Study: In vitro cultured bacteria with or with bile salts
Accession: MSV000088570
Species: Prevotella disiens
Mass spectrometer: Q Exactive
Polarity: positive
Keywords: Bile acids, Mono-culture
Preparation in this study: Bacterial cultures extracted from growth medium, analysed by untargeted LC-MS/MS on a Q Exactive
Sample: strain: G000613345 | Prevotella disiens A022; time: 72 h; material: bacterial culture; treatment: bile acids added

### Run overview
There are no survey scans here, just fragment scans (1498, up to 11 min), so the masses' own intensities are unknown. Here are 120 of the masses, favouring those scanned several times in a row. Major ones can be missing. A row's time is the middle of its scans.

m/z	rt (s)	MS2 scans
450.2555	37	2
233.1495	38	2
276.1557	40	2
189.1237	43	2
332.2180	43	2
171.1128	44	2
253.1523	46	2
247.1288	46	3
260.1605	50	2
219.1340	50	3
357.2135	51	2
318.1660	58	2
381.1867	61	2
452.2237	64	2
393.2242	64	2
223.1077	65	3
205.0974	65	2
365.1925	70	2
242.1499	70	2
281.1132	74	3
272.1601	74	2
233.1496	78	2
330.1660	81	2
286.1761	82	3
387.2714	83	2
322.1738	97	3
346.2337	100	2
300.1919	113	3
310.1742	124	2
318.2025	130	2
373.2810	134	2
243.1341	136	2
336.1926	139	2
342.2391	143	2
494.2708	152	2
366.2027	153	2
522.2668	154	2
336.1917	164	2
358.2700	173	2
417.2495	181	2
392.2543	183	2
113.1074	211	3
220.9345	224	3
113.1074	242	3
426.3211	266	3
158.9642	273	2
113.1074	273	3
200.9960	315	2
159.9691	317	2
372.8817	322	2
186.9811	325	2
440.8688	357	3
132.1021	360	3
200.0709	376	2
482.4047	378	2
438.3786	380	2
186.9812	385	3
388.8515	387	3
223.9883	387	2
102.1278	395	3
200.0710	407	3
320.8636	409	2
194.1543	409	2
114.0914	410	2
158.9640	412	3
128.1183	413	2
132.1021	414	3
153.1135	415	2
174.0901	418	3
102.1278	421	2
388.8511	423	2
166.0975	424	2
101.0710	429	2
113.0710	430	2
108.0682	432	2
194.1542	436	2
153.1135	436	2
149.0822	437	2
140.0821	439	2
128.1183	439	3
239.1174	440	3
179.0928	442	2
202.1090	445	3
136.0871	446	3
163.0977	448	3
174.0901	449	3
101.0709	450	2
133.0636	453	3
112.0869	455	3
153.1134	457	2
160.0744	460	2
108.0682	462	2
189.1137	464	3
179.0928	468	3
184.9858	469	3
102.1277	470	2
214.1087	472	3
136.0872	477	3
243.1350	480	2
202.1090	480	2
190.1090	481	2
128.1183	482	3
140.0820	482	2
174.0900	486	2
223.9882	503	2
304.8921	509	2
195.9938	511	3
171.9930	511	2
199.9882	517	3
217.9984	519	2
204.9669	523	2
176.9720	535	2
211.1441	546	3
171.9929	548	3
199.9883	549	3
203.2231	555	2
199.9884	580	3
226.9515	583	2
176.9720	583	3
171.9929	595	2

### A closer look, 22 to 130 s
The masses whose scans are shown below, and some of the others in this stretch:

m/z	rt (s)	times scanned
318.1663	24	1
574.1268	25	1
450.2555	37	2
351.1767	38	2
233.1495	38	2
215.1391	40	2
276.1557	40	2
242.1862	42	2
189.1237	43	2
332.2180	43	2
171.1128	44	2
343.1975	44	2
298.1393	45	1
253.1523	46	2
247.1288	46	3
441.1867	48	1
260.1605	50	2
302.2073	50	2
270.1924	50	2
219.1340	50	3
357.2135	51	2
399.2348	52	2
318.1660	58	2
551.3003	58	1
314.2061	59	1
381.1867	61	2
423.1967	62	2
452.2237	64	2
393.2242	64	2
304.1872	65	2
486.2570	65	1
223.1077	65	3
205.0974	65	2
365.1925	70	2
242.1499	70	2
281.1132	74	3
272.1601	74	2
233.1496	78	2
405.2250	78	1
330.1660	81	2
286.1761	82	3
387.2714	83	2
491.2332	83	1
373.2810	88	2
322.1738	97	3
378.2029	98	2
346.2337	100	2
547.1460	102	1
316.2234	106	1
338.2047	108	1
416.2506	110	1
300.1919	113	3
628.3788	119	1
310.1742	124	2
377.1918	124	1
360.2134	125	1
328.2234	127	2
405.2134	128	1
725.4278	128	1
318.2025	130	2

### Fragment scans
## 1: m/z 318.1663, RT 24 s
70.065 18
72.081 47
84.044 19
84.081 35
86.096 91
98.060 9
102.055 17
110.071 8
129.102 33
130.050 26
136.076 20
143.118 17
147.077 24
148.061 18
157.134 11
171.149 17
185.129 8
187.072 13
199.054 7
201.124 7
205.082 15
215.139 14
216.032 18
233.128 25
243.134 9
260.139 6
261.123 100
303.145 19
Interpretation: C13H24N3O6+; most likely C13H23N3O6 as [M+H]+. No structure assigned. Class: Polypeptides.
Peaks: 70.065: C4H8N+ | 72.081: C4H10N+ | 84.044: C4H6NO+ | 84.081: C5H10N+ | 86.096: C5H12N+ | 98.060: C5H8NO+ | 102.055: C4H8NO2+ | 110.071: C5H8N3+ | 129.102: C6H13N2O+ | 130.050: C5H8NO3+ | 136.076: C8H10NO+ | 143.118: C7H15N2O+ | 147.077: C5H11N2O3+ | 148.061: C5H10NO4+ | 157.134: C8H17N2O+ | 171.149: C9H19N2O+ | 185.129: C9H17N2O2+ | 187.072: C7H11N2O4+ | 201.124: C9H17N2O3+ | 205.082: C7H13N2O5+ | 215.139: C10H19N2O3+ | 243.134: C11H19N2O4+ (C2H5NO2 lost)

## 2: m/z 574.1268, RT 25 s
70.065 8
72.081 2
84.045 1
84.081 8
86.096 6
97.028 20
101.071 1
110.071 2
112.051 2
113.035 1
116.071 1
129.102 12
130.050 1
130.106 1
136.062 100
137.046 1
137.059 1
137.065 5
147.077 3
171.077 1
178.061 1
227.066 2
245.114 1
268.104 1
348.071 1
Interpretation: C19H25N7O12P+; most likely C19H24N7O12P as [M+H]+. No structure assigned.
Peaks: 70.065: C4H8N+ | 84.081: C5H10N+ | 86.096: C5H12N+ | 97.028: C5H5O2+ | 129.102: C6H13N2O+ | 136.062: C5H6N5+
Chance of each structure for C19H24N7O12P [M+H]+: 0.25 Nc1ncnc2c1ncn2C1OC(CO)C(OP(=O)(O)OCC2OC(n3ccc(=O)[nH]c3=O)C(O)C2O)C1O | 0.17 Uridylyladenosine, Nc1ncnc2c1ncn2C1OC(COP(=O)(O)OC2C(CO)OC(n3ccc(=O)[nH]c3=O)C2O)C(O)C1O | 0.58 other

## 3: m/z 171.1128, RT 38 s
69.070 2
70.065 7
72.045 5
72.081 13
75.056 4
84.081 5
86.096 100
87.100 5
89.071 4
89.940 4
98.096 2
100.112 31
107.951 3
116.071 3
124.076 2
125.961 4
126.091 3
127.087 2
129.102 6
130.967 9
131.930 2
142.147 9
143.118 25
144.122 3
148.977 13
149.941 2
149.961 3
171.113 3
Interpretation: C8H15N2O2+; most likely C8H14N2O2 as [M+H]+. No structure assigned.
Peaks: 70.065: C4H8N+ | 72.045: C3H6NO+ (C5H9NO lost) | 72.081: C4H10N+ (C4H5NO2 lost) | 84.081: C5H10N+ (C3H5NO2 lost) | 86.096: C5H12N+ (C3H3NO2 lost) | 100.112: C6H14N+ (C2HNO2 lost) | 129.102: C6H13N2O+ (C2H2O lost) | 143.118: C7H15N2O+ (CO lost) | 171.113: precursor
Chance of each structure for C8H14N2O2 [M+H]+: 0.16 2-methyl-5-propan-2-yl-2,5-dihydropyrazine-3,6-diol, CC1N=C(O)C(C(C)C)N=C1O | 0.84 other

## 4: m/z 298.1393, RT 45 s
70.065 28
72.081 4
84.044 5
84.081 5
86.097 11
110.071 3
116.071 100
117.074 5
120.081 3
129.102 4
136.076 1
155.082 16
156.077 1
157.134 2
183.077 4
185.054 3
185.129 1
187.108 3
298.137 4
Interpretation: Best ion formula, uncertain: C13H20N3O5+.
Peaks: 70.065: C4H8N+ | 84.044: C4H6NO+ | 84.081: C5H10N+ | 86.097: C5H12N+ | 116.071: C5H10NO2+ | 155.082: C7H11N2O2+ | 298.137: precursor
Chance of each structure: 0.12 Glu-Ala-Pro, CC(NC(=O)C(N)CCC(=O)O)C(=O)N1CCCC1C(=O)O as [M+H-H2O]+ | 0.05 CC(NC(=O)C1CCC(=O)N1)C(=O)N1CCCC1C(=O)O as [M+H]+ (in silico) | 0.83 other

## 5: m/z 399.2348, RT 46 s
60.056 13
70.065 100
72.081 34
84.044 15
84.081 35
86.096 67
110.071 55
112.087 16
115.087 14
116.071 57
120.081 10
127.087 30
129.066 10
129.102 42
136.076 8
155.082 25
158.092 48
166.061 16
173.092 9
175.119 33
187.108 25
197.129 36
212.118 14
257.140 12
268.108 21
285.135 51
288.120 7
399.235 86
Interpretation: C17H31N6O5+; most likely C17H30N6O5 as [M+H]+. No structure assigned.
Peaks: 70.065: C4H8N+ | 72.081: C4H10N+ | 84.044: C4H6NO+ | 84.081: C5H10N+ | 86.096: C5H12N+ | 110.071: C5H8N3+ | 112.087: C5H10N3+ | 115.087: C5H11N2O+ | 116.071: C5H10NO2+ | 120.081: C8H10N+ | 127.087: C6H11N2O+ | 129.066: C5H9N2O2+ | 129.102: C6H13N2O+ | 136.076: C8H10NO+ | 155.082: C7H11N2O2+ | 158.092: C6H12N3O2+ | 166.061: C7H8N3O2+ | 173.092: C7H13N2O3+ | 175.119: C6H15N4O2+ | 187.108: C8H15N2O3+ | 197.129: C10H17N2O2+ | 212.118: C13H14N3+ | 285.135: C15H17N4O2+ | 399.235: precursor

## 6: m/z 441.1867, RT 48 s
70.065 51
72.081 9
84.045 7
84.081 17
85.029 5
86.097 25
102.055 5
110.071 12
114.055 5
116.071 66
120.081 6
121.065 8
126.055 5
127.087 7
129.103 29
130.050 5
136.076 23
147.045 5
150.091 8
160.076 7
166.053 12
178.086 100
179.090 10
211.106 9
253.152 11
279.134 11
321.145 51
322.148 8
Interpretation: C20H29N2O9+; most likely C20H28N2O9 as [M+H]+. No structure assigned. Class: Carboxylic acids and derivatives.
Peaks: 70.065: C4H8N+ | 72.081: C4H10N+ | 84.045: C4H6NO+ | 84.081: C5H10N+ | 85.029: C4H5O2+ | 86.097: C5H12N+ | 102.055: C4H8NO2+ | 114.055: C5H8NO2+ | 116.071: C5H10NO2+ | 120.081: C8H10N+ | 121.065: C8H9O+ | 126.055: C6H8NO2+ | 127.087: C6H11N2O+ | 129.103: C6H13N2O+ | 130.050: C5H8NO3+ | 136.076: C8H10NO+ | 147.045: C9H7O2+ | 150.091: C9H12NO+ | 160.076: C10H10NO+ | 166.053: C11H6N2+• | 178.086: C10H12NO2+ | 279.134: C14H19N2O4+ | 321.145: C16H21N2O5+

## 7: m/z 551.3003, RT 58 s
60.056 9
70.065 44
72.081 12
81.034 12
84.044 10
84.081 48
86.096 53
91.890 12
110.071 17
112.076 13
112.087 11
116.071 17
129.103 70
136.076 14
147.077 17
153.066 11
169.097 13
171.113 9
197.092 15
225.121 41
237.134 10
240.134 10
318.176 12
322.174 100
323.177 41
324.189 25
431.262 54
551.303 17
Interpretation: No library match. No confident formula. By mass alone: 171.113 C8H15N2O2+, 169.097 C8H13N2O2+, 147.077 C5H11N2O3+, 136.076 C8H10NO+, 129.103 C6H13N2O+, 116.071 C5H10NO2+, 112.087 C5H10N3+, 112.076 C6H10NO+, 110.071 C5H8N3+, 86.096 C5H12N+, 84.081 C5H10N+, 84.044 C4H6NO+, 81.034 C5H5O+, 72.081 C4H10N+, 70.065 C4H8N+. Commonly read as 110.071 (histidine immonium), 86.096 (leucine or isoleucine immonium), 84.081 (lysine or pipecolate immonium), though other structures fit.

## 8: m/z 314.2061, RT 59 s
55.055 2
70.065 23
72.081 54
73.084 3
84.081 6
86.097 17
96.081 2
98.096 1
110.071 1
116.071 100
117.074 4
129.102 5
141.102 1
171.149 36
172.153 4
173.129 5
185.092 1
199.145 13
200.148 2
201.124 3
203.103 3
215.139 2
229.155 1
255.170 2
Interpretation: Tentatively Val-Val-Pro, CC(C)C(N)C(=O)NC(C(=O)N1CCCC1C(=O)O)C(C)C or a related isomer (C15H27N3O4, [M+H]+). Class: Carboxylic acids and derivatives.
Peaks: 70.065: C4H8N+ | 72.081: C4H10N+ | 84.081: C5H10N+ | 86.097: C5H12N+ | 116.071: C5H10NO2+ | 129.102: C6H13N2O+ | 171.149: C9H19N2O+ | 173.129: C8H17N2O2+ | 199.145: C10H19N2O2+

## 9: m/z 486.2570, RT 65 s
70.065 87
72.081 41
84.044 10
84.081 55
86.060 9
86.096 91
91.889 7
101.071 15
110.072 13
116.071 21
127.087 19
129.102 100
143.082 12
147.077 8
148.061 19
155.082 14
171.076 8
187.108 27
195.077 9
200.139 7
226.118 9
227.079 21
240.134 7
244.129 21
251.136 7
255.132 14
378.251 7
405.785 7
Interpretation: C21H36N5O8+; most likely C21H35N5O8 as [M+H]+. No structure assigned. This scan alone may not settle the call.
Peaks: 70.065: C4H8N+ | 72.081: C4H10N+ | 84.044: C4H6NO+ | 84.081: C5H10N+ | 86.060: C4H8NO+ | 86.096: C5H12N+ | 101.071: C4H9N2O+ | 110.072: C5H8N3+ | 116.071: C5H10NO2+ | 127.087: C6H11N2O+ | 129.102: C6H13N2O+ | 143.082: C6H11N2O2+ | 147.077: C5H11N2O3+ | 148.061: C5H10NO4+ | 155.082: C7H11N2O2+ | 171.076: C7H11N2O3+ | 187.108: C8H15N2O3+ | 195.077: C9H11N2O3+ | 200.139: C9H18N3O2+ | 226.118: C10H16N3O3+ | 227.079: C10H13NO5+• | 240.134: C11H18N3O3+ | 244.129: C10H18N3O4+ | 251.136: C8H19N4O5+ | 378.251: C19H32N5O3+

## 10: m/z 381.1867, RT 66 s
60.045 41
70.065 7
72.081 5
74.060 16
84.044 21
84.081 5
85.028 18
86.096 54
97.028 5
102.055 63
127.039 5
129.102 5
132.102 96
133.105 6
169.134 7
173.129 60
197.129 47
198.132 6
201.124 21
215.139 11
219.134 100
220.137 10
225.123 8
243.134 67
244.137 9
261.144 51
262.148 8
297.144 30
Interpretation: C15H29N2O9+; most likely C15H28N2O9 as [M+H]+. No structure assigned.
Peaks: 60.045: C2H6NO+ | 70.065: C4H8N+ | 72.081: C4H10N+ | 74.060: C3H8NO+ | 84.044: C4H6NO+ | 84.081: C5H10N+ | 85.028: C4H5O2+ | 86.096: C5H12N+ | 97.028: C5H5O2+ | 102.055: C4H8NO2+ | 127.039: C6H7O3+ | 129.102: C6H13N2O+ | 132.102: C6H14NO2+ | 169.134: C9H17N2O+ | 173.129: C8H17N2O2+ | 197.129: C10H17N2O2+ | 201.124: C9H17N2O3+ | 215.139: C10H19N2O3+ | 219.134: C9H19N2O4+ | 243.134: C11H19N2O4+ | 261.144: C11H21N2O5+ | 297.144: C14H21N2O5+

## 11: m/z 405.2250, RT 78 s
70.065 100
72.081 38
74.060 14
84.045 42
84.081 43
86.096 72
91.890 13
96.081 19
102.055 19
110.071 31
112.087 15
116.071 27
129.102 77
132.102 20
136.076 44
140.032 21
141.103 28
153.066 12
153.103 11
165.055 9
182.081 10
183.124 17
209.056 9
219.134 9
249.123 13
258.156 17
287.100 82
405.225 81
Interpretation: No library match. No confident formula. By mass alone: 153.103 C8H13N2O+, 153.066 C7H9N2O2+, 141.103 C7H13N2O+, 136.076 C8H10NO+, 132.102 C6H14NO2+, 129.102 C6H13N2O+, 116.071 C5H10NO2+, 112.087 C5H10N3+, 110.071 C5H8N3+, 102.055 C4H8NO2+, 96.081 C6H10N+, 86.096 C5H12N+, 84.081 C5H10N+, 84.045 C4H6NO+, 74.060 C3H8NO+, 72.081 C4H10N+, 70.065 C4H8N+. Commonly read as 136.076 (tyrosine immonium), 110.071 (histidine immonium), 86.096 (leucine or isoleucine immonium), though other structures fit.

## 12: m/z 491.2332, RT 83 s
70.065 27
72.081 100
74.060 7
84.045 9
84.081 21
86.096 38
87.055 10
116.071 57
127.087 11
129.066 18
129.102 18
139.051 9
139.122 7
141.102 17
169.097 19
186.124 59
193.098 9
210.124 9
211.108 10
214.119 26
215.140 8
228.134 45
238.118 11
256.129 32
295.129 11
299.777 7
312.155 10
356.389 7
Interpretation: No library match. No confident formula. By mass alone: 169.097 C8H13N2O2+, 141.102 C7H13N2O+, 139.051 C6H7N2O2+, 129.102 C6H13N2O+, 129.066 C5H9N2O2+, 127.087 C6H11N2O+, 116.071 C5H10NO2+, 87.055 C3H7N2O+, 86.096 C5H12N+, 84.081 C5H10N+, 84.045 C4H6NO+, 74.060 C3H8NO+, 72.081 C4H10N+, 70.065 C4H8N+. Commonly read as 86.096 (leucine or isoleucine immonium), 84.081 (lysine or pipecolate immonium), 70.065 (proline immonium), though other structures fit.

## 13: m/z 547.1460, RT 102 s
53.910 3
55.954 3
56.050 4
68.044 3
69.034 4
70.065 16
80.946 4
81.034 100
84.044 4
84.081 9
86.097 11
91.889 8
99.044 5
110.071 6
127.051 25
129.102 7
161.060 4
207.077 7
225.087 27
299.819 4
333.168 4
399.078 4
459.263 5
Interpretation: [M+H]+ of C20H27N4O12P; best candidate, uncertain: Cc1cn(C2CC(O)C(COP(=O)(O)OC3CC(n4cc(C)c(=O)[nH]c4=O)OC3CO)O2)c(=O)[nH]c1=O.
Peaks: 69.034: C4H5O+ | 70.065: C4H8N+ | 81.034: C5H5O+ | 84.081: C5H10N+ | 86.097: C5H12N+ | 99.044: C5H7O2+ | 110.071: C5H8N3+ | 127.051: C5H7N2O2+ | 129.102: C6H13N2O+ | 207.077: C10H11N2O3+ | 225.087: C10H13N2O4+

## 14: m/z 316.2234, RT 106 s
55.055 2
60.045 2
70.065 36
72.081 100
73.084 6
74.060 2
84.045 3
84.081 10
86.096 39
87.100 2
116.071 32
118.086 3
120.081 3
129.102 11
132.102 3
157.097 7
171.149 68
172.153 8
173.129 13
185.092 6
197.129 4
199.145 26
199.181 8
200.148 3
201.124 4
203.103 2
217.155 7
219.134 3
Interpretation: Tentatively CC(C)C(N)C(=O)NC(C(=O)NC(C(=O)O)C(C)C)C(C)C or a related isomer (C15H29N3O4, [M+H]+). Class: Polypeptides.
Peaks: 70.065: C4H8N+ | 72.081: C4H10N+ | 84.081: C5H10N+ | 86.096: C5H12N+ | 116.071: C5H10NO2+ | 129.102: C6H13N2O+ | 157.097: C7H13N2O2+ | 171.149: C9H19N2O+ | 173.129: C8H17N2O2+ | 185.092: C8H13N2O3+ | 199.145: C10H19N2O2+ | 199.181: C11H23N2O+ | 201.124: C9H17N2O3+ | 217.155: C10H21N2O3+ (C5H9NO lost)

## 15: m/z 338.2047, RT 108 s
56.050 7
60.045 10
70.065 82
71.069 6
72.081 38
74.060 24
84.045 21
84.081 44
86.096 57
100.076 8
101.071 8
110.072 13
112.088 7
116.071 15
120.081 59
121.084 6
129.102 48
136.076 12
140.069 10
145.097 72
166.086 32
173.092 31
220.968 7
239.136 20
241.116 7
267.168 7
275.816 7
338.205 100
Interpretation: Elutes with scan 14, and the two masses fit one molecule, C15H29N3O4, as [M+H]+ there and [M+Na]+ here. The ion is then C15H29N3NaO4+.
Peaks: 56.050: C3H6N+ | 60.045: C2H6NO+ | 70.065: C4H8N+ | 72.081: C4H10N+ | 74.060: C3H8NO+ | 84.045: C4H6NO+ | 84.081: C5H10N+ | 86.096: C5H12N+ | 100.076: C5H10NO+ | 101.071: C4H9N2O+ | 110.072: C5H8N3+ | 112.088: C5H10N3+ | 116.071: C5H10NO2+ | 120.081: C8H10N+ | 129.102: C6H13N2O+ | 136.076: C8H10NO+ | 140.069: C5H11NNaO2+ | 145.097: C6H13N2O2+ | 166.086: C9H12NO2+ | 173.092: C7H13N2O3+ | 239.136: C10H20N2NaO3+ (C5H9NO lost) | 241.116: C9H18N2NaO4+ (C6H11N lost) | 267.168: C12H24N2NaO3+ (C3H5NO lost) | 338.205: precursor

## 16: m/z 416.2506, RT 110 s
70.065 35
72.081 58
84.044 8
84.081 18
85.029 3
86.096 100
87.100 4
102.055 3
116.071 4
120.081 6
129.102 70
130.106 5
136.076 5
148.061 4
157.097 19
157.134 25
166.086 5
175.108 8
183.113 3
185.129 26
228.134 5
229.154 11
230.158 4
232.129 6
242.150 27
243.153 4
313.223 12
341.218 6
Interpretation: C18H34N5O6+; most likely C18H33N5O6 as [M+H]+. No structure assigned.
Peaks: 70.065: C4H8N+ | 72.081: C4H10N+ | 84.044: C4H6NO+ | 84.081: C5H10N+ | 86.096: C5H12N+ | 116.071: C5H10NO2+ | 120.081: C8H10N+ | 129.102: C6H13N2O+ | 136.076: C8H10NO+ | 148.061: C5H10NO4+ | 157.097: C7H13N2O2+ | 157.134: C8H17N2O+ | 166.086: C9H12NO2+ | 175.108: C7H15N2O3+ | 185.129: C9H17N2O2+ | 228.134: C10H18N3O3+ | 229.154: C11H21N2O3+ | 232.129: C9H18N3O4+ | 242.150: C11H20N3O3+ | 313.223: C15H29N4O3+ | 341.218: C16H29N4O4+ (C2H5NO2 lost)

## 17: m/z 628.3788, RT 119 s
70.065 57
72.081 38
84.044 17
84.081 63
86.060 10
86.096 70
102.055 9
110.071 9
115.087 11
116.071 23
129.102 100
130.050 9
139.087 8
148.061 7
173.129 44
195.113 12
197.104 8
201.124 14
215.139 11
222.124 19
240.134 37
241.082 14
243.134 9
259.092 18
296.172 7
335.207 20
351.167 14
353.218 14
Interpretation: Best ion formula, uncertain: C27H50N9O8+.
Peaks: 70.065: C4H8N+ | 72.081: C4H10N+ | 84.044: C4H6NO+ | 84.081: C5H10N+ | 86.060: C4H8NO+ | 86.096: C5H12N+ | 102.055: C4H8NO2+ | 110.071: C5H8N3+ | 115.087: C5H11N2O+ | 116.071: C5H10NO2+ | 129.102: C6H13N2O+ | 130.050: C5H8NO3+ | 139.087: C7H11N2O+ | 148.061: C5H10NO4+ | 173.129: C8H17N2O2+ | 195.113: C10H15N2O2+ | 197.104: C8H13N4O2+ | 201.124: C9H17N2O3+ | 215.139: C10H19N2O3+ | 222.124: C11H16N3O2+ | 240.134: C11H18N3O3+ | 241.082: C10H13N2O5+ | 243.134: C11H19N2O4+ | 259.092: C10H15N2O6+ | 351.167: C16H23N4O5+

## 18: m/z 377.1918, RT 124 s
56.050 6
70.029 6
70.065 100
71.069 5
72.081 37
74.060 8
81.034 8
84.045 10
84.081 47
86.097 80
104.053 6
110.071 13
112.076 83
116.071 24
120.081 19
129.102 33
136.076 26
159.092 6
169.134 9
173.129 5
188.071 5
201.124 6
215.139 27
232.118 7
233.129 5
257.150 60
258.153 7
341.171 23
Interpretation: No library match. Ranked ion formulas (unconfirmed): C16H29N2O8+ 0.73. Top candidate: [M+H]+ of C16H28N2O8. Assuming C16H29N2O8+: fragment formulas: 341.171 C16H25N2O6+, 257.150 C12H21N2O4+, 233.129 C13H17N2O2+, 232.118 C10H18NO5+, 215.139 C10H19N2O3+, 201.124 C9H17N2O3+, 188.071 C11H10NO2+, 173.129 C8H17N2O2+, 169.134 C9H17N2O+, 159.092 C10H11N2+, 136.076 C8H10NO+, 129.102 C6H13N2O+, 120.081 C8H10N+, 116.071 C5H10NO2+, 112.076 C6H10NO+, 86.097 C5H12N+, 84.081 C5H10N+, 84.045 C4H6NO+, 81.034 C5H5O+, 74.060 C3H8NO+, 72.081 C4H10N+, 70.065 C4H8N+, 70.029 C3H4NO+, 56.050 C3H6N+. Neutral losses: 2 H2O to 341.171, C6H10O5 to 215.139.

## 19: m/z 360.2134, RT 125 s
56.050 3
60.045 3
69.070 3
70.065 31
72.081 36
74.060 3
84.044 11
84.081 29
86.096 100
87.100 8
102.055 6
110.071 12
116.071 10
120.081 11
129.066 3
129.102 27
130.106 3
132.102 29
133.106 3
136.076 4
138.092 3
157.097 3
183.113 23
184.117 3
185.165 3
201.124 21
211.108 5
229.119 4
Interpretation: Tentatively Glu-Val-Ile, CCC(C)C(NC(=O)C(NC(=O)C(N)CCC(=O)O)C(C)C)C(=O)O or a related isomer (C16H29N3O6, [M+H]+).
Peaks: 70.065: C4H8N+ | 72.081: C4H10N+ | 84.044: C4H6NO+ | 84.081: C5H10N+ | 86.096: C5H12N+ | 102.055: C4H8NO2+ | 110.071: C5H8N3+ | 116.071: C5H10NO2+ | 120.081: C8H10N+ | 129.102: C6H13N2O+ | 132.102: C6H14NO2+ | 183.113: C9H15N2O2+ | 201.124: C9H17N2O3+ | 211.108: C10H15N2O3+ | 229.119: C10H17N2O4+
Chance of each structure for C16H29N3O6 [M+H]+: 0.25 Glu-Val-Ile, CCC(C)C(NC(=O)C(NC(=O)C(N)CCC(=O)O)C(C)C)C(=O)O | 0.13 Glu-Val-Leu, CC(C)CC(NC(=O)C(NC(=O)C(N)CCC(=O)O)C(C)C)C(=O)O | 0.62 other

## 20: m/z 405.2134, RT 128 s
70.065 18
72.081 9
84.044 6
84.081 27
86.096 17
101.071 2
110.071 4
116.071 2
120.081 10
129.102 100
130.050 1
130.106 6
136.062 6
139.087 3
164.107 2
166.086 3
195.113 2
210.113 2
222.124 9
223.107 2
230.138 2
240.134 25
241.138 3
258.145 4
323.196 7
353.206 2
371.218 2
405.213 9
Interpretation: Tentatively Glu-Lys-Phe, NCCCCC(NC(=O)C(N)CCC(=O)O)C(=O)NC(Cc1ccccc1)C(=O)O or a related isomer (C20H30N4O6, [M+H-H2O]+).
Peaks: 70.065: C4H8N+ | 72.081: C4H10N+ | 84.044: C4H6NO+ | 84.081: C5H10N+ | 86.096: C5H12N+ | 120.081: C8H10N+ | 129.102: C6H13N2O+ | 222.124: C11H16N3O2+ | 240.134: C11H18N3O3+ | 258.145: C11H20N3O4+ | 323.196: C17H27N2O4+ (C3H2N2O lost) | 405.213: precursor
Chance of each structure for C20H30N4O6 [M+H-H2O]+: 0.18 Glu-Lys-Phe, NCCCCC(NC(=O)C(N)CCC(=O)O)C(=O)NC(Cc1ccccc1)C(=O)O | 0.82 other

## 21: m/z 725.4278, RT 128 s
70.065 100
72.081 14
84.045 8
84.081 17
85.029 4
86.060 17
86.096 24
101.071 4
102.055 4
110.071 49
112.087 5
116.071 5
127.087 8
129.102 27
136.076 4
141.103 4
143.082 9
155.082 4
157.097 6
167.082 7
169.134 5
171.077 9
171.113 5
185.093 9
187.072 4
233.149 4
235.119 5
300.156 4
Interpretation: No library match. No confident formula. By mass alone: 171.113 C8H15N2O2+, 171.077 C7H11N2O3+, 167.082 C8H11N2O2+, 157.097 C7H13N2O2+, 143.082 C6H11N2O2+, 129.102 C6H13N2O+, 127.087 C6H11N2O+, 116.071 C5H10NO2+, 110.071 C5H8N3+, 86.096 C5H12N+, 86.060 C4H8NO+, 84.081 C5H10N+, 84.045 C4H6NO+, 72.081 C4H10N+, 70.065 C4H8N+. Commonly read as 110.071 (histidine immonium), 86.096 (leucine or isoleucine immonium), 84.081 (lysine or pipecolate immonium), though other structures fit.

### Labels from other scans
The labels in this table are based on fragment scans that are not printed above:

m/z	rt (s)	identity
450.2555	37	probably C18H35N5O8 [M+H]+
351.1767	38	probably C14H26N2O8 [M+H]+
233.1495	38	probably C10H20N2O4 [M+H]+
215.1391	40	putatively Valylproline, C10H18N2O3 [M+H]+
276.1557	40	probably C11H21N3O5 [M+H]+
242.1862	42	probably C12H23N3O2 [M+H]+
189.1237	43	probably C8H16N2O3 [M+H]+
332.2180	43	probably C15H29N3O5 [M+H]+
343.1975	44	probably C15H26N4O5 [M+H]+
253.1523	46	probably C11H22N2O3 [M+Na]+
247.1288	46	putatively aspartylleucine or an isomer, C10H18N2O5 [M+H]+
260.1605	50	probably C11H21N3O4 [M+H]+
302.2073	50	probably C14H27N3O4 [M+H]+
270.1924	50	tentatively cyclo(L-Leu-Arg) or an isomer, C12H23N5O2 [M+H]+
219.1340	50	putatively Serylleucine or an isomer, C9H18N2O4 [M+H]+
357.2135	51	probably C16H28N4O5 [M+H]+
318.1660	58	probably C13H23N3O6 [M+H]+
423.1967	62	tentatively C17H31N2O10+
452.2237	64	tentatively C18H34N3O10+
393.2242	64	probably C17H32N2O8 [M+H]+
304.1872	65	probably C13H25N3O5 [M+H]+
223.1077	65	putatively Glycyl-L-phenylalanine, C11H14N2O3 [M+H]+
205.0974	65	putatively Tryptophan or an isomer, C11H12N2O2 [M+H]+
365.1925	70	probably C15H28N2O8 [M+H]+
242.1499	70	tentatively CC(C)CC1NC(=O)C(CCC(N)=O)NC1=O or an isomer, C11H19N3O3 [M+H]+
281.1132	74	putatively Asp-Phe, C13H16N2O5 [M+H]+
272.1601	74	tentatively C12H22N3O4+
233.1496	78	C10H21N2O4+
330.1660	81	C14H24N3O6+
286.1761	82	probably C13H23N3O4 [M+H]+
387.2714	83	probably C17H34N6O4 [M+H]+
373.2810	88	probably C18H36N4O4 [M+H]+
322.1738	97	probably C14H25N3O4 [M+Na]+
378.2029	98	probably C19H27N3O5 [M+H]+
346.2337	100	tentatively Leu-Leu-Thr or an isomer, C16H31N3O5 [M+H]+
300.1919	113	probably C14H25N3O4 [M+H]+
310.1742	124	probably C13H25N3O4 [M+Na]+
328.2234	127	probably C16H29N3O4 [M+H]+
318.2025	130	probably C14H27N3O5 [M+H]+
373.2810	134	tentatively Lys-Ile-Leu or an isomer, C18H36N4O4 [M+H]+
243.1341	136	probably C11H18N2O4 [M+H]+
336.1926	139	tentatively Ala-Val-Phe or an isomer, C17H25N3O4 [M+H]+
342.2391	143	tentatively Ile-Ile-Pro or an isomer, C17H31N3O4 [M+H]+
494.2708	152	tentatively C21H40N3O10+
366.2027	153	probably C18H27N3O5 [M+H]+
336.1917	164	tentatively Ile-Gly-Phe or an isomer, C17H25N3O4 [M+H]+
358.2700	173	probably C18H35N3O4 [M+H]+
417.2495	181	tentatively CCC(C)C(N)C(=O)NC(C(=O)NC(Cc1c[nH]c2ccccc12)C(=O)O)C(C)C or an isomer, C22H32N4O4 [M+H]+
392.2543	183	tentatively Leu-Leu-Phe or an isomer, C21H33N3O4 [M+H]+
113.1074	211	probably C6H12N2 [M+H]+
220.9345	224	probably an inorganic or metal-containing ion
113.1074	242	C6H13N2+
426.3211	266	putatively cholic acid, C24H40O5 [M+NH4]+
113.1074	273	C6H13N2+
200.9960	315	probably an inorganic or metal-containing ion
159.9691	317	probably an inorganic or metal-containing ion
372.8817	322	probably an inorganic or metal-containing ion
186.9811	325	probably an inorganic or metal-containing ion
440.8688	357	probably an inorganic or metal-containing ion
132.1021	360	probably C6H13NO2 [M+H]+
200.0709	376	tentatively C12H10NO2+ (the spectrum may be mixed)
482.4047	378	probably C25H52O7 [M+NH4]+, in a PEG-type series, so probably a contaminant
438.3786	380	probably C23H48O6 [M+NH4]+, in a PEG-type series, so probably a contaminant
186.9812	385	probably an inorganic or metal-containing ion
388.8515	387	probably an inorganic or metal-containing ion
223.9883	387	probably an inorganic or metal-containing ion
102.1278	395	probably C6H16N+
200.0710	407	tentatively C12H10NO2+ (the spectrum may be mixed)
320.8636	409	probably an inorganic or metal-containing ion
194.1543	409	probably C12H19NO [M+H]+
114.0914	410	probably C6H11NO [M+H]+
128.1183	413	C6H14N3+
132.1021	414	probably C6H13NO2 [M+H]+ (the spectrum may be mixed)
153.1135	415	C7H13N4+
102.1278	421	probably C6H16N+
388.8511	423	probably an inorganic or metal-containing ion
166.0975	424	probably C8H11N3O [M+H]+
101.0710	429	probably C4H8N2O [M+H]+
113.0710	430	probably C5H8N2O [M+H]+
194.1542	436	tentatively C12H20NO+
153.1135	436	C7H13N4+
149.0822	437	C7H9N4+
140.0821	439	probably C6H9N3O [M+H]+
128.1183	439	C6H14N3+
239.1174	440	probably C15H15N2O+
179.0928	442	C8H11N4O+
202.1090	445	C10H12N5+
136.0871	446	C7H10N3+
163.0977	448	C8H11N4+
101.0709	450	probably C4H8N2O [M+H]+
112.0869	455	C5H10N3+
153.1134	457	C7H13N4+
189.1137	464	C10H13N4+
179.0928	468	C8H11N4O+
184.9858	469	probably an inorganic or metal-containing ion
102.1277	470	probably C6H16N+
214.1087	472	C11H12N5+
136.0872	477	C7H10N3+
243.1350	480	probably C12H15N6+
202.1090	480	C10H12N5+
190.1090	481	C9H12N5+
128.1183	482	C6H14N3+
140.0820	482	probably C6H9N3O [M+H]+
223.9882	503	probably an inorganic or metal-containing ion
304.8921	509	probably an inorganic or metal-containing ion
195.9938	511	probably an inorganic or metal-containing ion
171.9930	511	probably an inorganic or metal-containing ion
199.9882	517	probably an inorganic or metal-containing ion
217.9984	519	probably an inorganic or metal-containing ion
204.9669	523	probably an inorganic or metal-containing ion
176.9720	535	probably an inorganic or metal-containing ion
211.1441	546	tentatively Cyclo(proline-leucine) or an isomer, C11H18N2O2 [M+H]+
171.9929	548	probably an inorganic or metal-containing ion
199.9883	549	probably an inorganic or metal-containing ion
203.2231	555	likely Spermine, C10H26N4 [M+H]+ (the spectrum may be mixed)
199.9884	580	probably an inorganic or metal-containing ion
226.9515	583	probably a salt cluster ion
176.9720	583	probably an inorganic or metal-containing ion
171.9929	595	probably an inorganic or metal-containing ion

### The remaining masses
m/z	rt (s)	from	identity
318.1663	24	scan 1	probably C13H23N3O6 [M+H]+
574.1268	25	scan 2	probably C19H24N7O12P [M+H]+
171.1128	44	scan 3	probably C8H14N2O2 [M+H]+
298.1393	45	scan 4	tentatively C13H20N3O5+
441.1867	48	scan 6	probably C20H28N2O9 [M+H]+
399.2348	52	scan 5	probably C17H30N6O5 [M+H]+
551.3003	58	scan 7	not assigned
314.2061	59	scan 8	tentatively Val-Val-Pro or an isomer, C15H27N3O4 [M+H]+
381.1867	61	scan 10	probably C15H28N2O9 [M+H]+
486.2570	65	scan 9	probably C21H35N5O8 [M+H]+
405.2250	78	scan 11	not assigned
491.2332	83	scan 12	not assigned
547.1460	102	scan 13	tentatively Cc1cn(C2CC(O)C(COP(=O)(O)OC3CC(n4cc(C)c(=O)[nH]c4=O)OC3CO)O2)c(=O)[nH]c1=O, C20H27N4O12P [M+H]+
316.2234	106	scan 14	tentatively CC(C)C(N)C(=O)NC(C(=O)NC(C(=O)O)C(C)C)C(C)C or an isomer, C15H29N3O4 [M+H]+
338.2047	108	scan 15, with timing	probably [M+Na]+ of the molecule that gives 316.2234 (tentatively CC(C)C(N)C(=O)NC(C(=O)NC(C(=O)O)C(C)C)C(C)C or an isomer)
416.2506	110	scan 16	probably C18H33N5O6 [M+H]+
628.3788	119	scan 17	tentatively C27H50N9O8+
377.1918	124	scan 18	not assigned
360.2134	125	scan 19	tentatively Glu-Val-Ile or an isomer, C16H29N3O6 [M+H]+
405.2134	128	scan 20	tentatively Glu-Lys-Phe or an isomer, C20H30N4O6 [M+H-H2O]+
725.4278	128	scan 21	not assigned
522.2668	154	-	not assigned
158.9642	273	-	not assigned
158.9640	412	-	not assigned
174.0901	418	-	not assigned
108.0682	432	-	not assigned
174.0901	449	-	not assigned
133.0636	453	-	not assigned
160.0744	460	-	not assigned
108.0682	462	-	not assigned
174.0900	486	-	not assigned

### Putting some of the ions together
- At 106 s, 2 masses probably come from one molecule, tentatively CC(C)C(N)C(=O)NC(C(=O)NC(C(=O)O)C(C)C)C(C)C or an isomer (C15H29N3O4): 316.2234 [M+H]+ and 338.2047 [M+Na]+.